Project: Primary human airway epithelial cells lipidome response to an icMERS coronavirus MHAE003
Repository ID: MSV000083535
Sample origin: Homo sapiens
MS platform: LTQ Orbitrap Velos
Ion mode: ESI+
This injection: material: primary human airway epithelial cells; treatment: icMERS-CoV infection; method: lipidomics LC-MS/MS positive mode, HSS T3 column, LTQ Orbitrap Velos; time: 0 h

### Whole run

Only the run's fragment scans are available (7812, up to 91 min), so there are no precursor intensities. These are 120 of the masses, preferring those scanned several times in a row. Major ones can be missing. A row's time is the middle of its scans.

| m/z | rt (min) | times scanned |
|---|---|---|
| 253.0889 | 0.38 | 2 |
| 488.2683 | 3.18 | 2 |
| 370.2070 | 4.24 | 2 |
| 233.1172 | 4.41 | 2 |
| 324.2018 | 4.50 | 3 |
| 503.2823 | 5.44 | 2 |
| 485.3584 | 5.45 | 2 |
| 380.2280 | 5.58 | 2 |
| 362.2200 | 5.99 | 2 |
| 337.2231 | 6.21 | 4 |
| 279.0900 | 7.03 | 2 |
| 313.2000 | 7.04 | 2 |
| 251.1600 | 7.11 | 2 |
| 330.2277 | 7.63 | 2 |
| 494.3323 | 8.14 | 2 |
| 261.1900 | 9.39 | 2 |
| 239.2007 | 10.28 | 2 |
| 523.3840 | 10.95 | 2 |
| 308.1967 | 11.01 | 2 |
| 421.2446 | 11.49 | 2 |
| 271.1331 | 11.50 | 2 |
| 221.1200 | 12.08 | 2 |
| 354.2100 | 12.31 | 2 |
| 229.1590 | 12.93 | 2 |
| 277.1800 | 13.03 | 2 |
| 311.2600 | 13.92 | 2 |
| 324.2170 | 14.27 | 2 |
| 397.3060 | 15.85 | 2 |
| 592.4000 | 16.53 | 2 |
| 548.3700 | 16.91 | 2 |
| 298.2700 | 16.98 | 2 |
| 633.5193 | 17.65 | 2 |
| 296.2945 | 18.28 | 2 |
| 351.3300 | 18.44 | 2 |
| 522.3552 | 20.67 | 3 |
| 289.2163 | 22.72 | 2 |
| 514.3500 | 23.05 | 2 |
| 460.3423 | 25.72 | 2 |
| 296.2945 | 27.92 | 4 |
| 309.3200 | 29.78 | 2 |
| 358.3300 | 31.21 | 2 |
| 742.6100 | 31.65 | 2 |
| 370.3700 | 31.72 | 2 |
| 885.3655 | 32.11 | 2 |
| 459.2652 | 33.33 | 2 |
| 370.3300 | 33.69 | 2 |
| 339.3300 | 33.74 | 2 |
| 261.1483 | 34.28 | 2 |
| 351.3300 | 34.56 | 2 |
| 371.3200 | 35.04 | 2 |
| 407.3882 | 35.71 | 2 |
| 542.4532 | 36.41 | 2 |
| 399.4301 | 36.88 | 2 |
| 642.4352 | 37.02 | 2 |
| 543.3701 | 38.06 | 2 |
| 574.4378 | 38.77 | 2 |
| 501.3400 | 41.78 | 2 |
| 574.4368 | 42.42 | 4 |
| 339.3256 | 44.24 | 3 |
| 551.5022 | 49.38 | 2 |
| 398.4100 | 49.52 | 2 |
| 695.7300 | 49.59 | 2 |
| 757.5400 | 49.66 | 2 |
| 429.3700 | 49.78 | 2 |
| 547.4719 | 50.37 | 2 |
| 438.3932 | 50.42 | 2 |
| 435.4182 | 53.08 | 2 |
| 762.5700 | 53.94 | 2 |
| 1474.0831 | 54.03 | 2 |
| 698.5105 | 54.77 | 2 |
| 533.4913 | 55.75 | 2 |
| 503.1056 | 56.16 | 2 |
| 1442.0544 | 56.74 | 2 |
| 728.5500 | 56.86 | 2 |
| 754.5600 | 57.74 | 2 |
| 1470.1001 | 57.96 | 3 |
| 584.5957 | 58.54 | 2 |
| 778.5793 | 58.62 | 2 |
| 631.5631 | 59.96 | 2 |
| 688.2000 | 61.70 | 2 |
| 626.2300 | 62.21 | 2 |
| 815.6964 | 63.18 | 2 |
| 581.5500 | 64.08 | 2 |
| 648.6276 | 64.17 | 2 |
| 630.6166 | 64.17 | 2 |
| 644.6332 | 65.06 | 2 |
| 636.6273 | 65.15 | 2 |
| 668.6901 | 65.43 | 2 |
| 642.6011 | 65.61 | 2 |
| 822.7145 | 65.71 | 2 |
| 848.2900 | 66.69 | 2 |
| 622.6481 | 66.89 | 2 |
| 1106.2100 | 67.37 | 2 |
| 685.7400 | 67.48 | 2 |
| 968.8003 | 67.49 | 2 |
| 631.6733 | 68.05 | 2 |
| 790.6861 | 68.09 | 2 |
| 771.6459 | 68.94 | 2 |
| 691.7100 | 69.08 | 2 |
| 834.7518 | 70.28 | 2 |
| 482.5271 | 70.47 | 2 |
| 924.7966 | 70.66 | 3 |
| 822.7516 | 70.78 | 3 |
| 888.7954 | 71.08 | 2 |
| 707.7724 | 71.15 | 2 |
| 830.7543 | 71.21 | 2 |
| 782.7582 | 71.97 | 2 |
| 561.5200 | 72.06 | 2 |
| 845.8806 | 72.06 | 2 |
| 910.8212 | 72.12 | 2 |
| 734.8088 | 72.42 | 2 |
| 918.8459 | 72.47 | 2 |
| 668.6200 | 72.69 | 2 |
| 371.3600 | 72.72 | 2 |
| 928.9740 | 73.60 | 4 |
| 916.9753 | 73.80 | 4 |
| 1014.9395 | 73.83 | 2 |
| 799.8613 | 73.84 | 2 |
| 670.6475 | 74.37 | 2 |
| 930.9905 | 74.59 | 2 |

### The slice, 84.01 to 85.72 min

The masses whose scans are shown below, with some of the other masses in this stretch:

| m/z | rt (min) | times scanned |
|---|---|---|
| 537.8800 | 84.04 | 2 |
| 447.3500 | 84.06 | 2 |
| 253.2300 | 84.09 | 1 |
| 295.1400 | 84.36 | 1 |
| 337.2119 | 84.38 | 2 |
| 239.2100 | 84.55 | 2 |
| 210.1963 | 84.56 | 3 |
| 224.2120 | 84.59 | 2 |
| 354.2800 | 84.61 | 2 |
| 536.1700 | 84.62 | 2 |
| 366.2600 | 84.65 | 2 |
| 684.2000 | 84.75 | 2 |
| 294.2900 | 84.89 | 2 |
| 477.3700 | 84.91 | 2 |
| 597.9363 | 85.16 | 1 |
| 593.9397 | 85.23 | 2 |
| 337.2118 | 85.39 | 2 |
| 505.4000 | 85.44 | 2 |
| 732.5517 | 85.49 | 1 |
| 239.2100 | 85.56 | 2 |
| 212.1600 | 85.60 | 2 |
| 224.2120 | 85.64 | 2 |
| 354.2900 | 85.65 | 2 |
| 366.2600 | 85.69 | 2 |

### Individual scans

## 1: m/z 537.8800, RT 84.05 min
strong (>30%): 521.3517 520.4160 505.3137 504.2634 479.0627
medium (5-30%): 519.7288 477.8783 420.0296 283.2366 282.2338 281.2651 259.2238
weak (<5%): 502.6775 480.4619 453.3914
Likely inorganic or metal-containing ion. This scan alone may not settle the call. Estimated probability 0.78.

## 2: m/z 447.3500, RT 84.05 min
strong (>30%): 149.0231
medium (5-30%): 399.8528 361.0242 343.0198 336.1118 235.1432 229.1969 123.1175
Fragments with one fitting formula: 123.1175 C9H15+. Tentative formulas, best first: C25H51O4S+, score 0.11. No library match.

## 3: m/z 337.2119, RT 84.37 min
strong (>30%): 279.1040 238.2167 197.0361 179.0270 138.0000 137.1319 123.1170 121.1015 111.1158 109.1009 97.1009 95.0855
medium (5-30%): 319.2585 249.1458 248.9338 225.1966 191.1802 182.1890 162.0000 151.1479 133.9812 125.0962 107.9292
Fragments with one fitting formula: 151.1479 C11H19+, 137.1319 C10H17+, 123.1170 C9H15+, 121.1015 C9H13+, 111.1158 C8H15+, 109.1009 C8H13+, 97.1009 C7H13+, 95.0855 C7H11+. No formula scored well. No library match.

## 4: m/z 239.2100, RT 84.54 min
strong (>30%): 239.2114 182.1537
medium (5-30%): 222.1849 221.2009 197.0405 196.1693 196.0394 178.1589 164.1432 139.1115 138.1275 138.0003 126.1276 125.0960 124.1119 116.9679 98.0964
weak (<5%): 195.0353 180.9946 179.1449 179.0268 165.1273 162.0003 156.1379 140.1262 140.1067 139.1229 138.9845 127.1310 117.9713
Ion C14H27N2O+, likely [M+H]+ of C14H26N2O; structure open. Estimated probability 0.70.
Annotated peaks: 98.0964 = C6H12N+; 124.1119 = C8H14N+; 125.0960 = C8H13O+; 126.1276 = C8H16N+; 138.1275 = C9H16N+; 139.1115 = C9H15O+; 139.1229 = C8H15N2+; 164.1432 = C11H18N+ loss of C3H9NO; 165.1273 = C11H17O+ loss of C3H10N2; 178.1589 = C12H20N+ loss of C2H7NO; 182.1537 = C11H20NO+ loss of C3H7N; 196.1693 = C12H22NO+ loss of C2H5N; 221.2009 = C14H25N2+ loss of H2O; 222.1849 = C14H24NO+ loss of NH3; 239.2114 = C14H27N2O+ (precursor)

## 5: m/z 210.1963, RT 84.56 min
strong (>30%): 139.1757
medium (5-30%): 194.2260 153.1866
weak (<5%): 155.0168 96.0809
The ion is C12H24N3+. This scan alone may not settle the call. Some main peaks are unassigned, so the spectrum may be mixed.

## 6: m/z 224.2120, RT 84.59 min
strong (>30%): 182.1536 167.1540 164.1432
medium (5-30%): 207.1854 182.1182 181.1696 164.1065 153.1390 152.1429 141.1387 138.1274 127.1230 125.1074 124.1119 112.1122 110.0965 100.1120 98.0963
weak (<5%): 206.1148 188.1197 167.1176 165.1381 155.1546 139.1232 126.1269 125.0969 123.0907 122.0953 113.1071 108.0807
Ion C13H26N3+, likely [M+H]+ of C13H25N3; structure open. Estimated probability 0.87.
Ranked candidates for C13H25N3 [M+H]+: CC(C)C1N2CC3(C)CN1CC(C)(C2)C3N 0.11; not listed 0.89
Annotated peaks: 98.0963 = C6H12N+; 100.1120 = C6H14N+; 110.0965 = C7H12N+; 112.1122 = C7H14N+; 124.1119 = C8H14N+; 125.1074 = C7H13N2+ loss of C6H13N; 127.1230 = C7H15N2+ loss of C6H11N; 138.1274 = C9H16N+ loss of C4H10N2; 141.1387 = C8H17N2+ loss of C5H9N; 152.1429 = C10H18N+ loss of C3H8N2; 153.1390 = C9H17N2+ loss of C4H9N; 164.1432 = C11H18N+ loss of C2H8N2; 165.1381 = C10H17N2+ loss of C3H9N; 167.1540 = C10H19N2+ loss of C3H7N; 181.1696 = C11H21N2+ loss of C2H5N; 207.1854 = C13H23N2+ loss of NH3

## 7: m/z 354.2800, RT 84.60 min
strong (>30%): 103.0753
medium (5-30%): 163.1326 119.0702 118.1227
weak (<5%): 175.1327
Fragments with one fitting formula: 163.1326 C8H19O3+, 119.0702 C5H11O3+, 118.1227 C6H16NO+. No formula scored well. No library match.

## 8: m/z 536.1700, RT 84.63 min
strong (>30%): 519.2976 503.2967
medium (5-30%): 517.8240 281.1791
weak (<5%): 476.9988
Likely siloxane background ion. This scan alone may not settle the call. Estimated probability 0.93.

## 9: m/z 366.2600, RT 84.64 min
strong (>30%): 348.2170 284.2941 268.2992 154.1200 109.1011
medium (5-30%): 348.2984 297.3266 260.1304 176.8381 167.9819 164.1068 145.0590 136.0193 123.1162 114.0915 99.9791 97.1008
Fragments with one fitting formula: 123.1162 C9H15+, 109.1011 C8H13+, 97.1008 C7H13+. No formula scored well. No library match.

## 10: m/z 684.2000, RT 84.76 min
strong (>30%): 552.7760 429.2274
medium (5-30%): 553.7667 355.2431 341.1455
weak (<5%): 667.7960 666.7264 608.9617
Likely siloxane background ion. This scan alone may not settle the call. Estimated probability 0.93.

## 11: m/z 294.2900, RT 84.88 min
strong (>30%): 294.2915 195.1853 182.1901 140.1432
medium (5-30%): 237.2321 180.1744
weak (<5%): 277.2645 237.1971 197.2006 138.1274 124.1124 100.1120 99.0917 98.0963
Ion C18H36N3+, likely [M+H]+ of C18H35N3; structure open. Estimated probability 0.87.
Annotated peaks: 98.0963 = C6H12N+; 100.1120 = C6H14N+; 138.1274 = C9H16N+; 140.1432 = C9H18N+; 180.1744 = C12H22N+; 182.1901 = C12H24N+; 195.1853 = C12H23N2+ loss of C6H13N; 237.2321 = C15H29N2+ loss of C3H7N; 294.2915 = C18H36N3+ (precursor)

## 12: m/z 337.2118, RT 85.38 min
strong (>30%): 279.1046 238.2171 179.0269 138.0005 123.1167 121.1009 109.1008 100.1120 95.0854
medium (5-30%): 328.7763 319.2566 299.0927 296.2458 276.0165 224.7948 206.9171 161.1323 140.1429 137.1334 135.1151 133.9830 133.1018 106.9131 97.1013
Ion formula probably C18H29N2O4+. This scan alone may not settle the call. Estimated probability 0.72.
Annotated peaks: 95.0854 = C7H11+; 97.1013 = C7H13+; 100.1120 = C6H14N+; 109.1008 = C8H13+; 121.1009 = C9H13+; 123.1167 = C9H15+; 133.1018 = C10H13+; 137.1334 = C10H17+; 140.1429 = C9H18N+; 161.1323 = C12H17+; 238.2171 = C15H28NO+ loss of C3HNO3

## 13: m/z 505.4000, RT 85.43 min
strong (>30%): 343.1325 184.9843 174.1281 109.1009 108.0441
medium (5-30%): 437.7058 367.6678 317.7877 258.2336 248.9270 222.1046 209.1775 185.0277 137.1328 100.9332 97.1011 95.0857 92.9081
Fragments with one fitting formula: 174.1281 C12H16N+, 137.1328 C10H17+, 109.1009 C8H13+, 97.1011 C7H13+, 95.0857 C7H11+. No formula scored well. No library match.

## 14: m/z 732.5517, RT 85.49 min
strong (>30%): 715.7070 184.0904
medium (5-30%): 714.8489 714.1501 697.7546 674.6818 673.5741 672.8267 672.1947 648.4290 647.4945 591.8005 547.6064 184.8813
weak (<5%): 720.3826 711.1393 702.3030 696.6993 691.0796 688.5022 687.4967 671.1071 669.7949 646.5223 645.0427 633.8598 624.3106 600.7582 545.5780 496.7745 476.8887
Ion formula probably C40H79NO8P+.

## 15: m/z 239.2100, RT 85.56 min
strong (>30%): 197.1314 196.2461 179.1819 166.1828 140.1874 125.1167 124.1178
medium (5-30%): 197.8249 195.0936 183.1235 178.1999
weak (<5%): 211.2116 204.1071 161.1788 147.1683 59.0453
The ion is C14H27N2O+. This scan alone may not settle the call. Some main peaks are unassigned, so the spectrum may be mixed.

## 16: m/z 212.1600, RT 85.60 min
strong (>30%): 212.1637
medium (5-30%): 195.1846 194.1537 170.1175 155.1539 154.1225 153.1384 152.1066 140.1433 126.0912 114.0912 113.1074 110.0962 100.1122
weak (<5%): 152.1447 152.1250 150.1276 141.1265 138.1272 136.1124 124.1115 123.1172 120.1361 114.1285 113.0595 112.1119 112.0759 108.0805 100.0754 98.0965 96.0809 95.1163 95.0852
No formula scored well. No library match.

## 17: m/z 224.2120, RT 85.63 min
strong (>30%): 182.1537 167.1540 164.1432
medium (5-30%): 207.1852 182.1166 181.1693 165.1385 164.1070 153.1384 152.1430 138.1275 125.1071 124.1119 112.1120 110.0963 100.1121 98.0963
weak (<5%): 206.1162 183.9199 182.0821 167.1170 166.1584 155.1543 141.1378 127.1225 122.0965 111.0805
Ion C13H26N3+, likely [M+H]+ of C13H25N3; structure open. Estimated probability 0.87.
Ranked candidates for C13H25N3 [M+H]+: CC(C)C1N2CC3(C)CN1CC(C)(C2)C3N 0.11; not listed 0.89
Annotated peaks: 98.0963 = C6H12N+; 100.1121 = C6H14N+; 110.0963 = C7H12N+; 112.1120 = C7H14N+; 124.1119 = C8H14N+; 125.1071 = C7H13N2+ loss of C6H13N; 138.1275 = C9H16N+ loss of C4H10N2; 152.1430 = C10H18N+ loss of C3H8N2; 153.1384 = C9H17N2+ loss of C4H9N; 164.1432 = C11H18N+ loss of C2H8N2; 165.1385 = C10H17N2+ loss of C3H9N; 167.1540 = C10H19N2+ loss of C3H7N; 181.1693 = C11H21N2+ loss of C2H5N; 207.1852 = C13H23N2+ loss of NH3

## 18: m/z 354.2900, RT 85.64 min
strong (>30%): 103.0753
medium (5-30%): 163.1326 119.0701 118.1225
Fragments with one fitting formula: 119.0701 C5H11O3+, 118.1225 C6H16NO+. No formula scored well. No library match.

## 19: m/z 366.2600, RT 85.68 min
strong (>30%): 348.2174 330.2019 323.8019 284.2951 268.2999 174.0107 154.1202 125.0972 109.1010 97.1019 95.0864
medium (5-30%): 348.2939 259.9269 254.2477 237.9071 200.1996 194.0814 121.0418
Fragments with one fitting formula: 109.1010 C8H13+, 97.1019 C7H13+, 95.0864 C7H11+. No formula scored well. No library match.

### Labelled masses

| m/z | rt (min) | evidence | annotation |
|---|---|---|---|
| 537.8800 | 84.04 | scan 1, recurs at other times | probably an inorganic or metal-containing ion (perhaps background, or a peak's tail) |
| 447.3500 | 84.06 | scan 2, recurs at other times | unlabelled (perhaps background, or a peak's tail) |
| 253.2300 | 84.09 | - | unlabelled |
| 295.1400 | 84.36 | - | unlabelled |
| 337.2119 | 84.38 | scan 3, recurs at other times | unlabelled (perhaps background, or a peak's tail) |
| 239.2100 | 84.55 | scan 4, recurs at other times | probably C14H26N2O [M+H]+ (perhaps background, or a peak's tail) |
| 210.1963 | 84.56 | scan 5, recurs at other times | probably C12H24N3+ (the spectrum may be mixed) (perhaps background, or a peak's tail) |
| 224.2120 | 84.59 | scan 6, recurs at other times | probably C13H25N3 [M+H]+ (perhaps background, or a peak's tail) |
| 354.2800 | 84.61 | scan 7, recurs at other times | unlabelled (perhaps background, or a peak's tail) |
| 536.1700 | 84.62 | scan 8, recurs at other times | probably a siloxane background ion (perhaps background, or a peak's tail) |
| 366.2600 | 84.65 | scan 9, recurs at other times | unlabelled (perhaps background, or a peak's tail) |
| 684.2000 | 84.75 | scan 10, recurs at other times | probably a siloxane background ion (perhaps background, or a peak's tail) |
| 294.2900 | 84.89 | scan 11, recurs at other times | probably C18H35N3 [M+H]+ (perhaps background, or a peak's tail) |
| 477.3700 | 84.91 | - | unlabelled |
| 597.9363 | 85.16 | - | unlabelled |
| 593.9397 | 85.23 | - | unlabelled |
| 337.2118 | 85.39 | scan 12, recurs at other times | tentatively C18H29N2O4+ (perhaps background, or a peak's tail) |
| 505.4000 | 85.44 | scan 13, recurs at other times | unlabelled (perhaps background, or a peak's tail) |
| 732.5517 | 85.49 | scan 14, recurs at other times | tentatively C40H79NO8P+ (perhaps background, or a peak's tail) |
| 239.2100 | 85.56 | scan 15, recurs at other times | probably C14H27N2O+ (the spectrum may be mixed) (perhaps background, or a peak's tail) |
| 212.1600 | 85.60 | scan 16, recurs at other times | unlabelled (perhaps background, or a peak's tail) |
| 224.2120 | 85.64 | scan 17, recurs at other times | probably C13H25N3 [M+H]+ (perhaps background, or a peak's tail) |
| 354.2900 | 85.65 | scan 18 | unlabelled |
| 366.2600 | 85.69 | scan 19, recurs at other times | unlabelled (perhaps background, or a peak's tail) |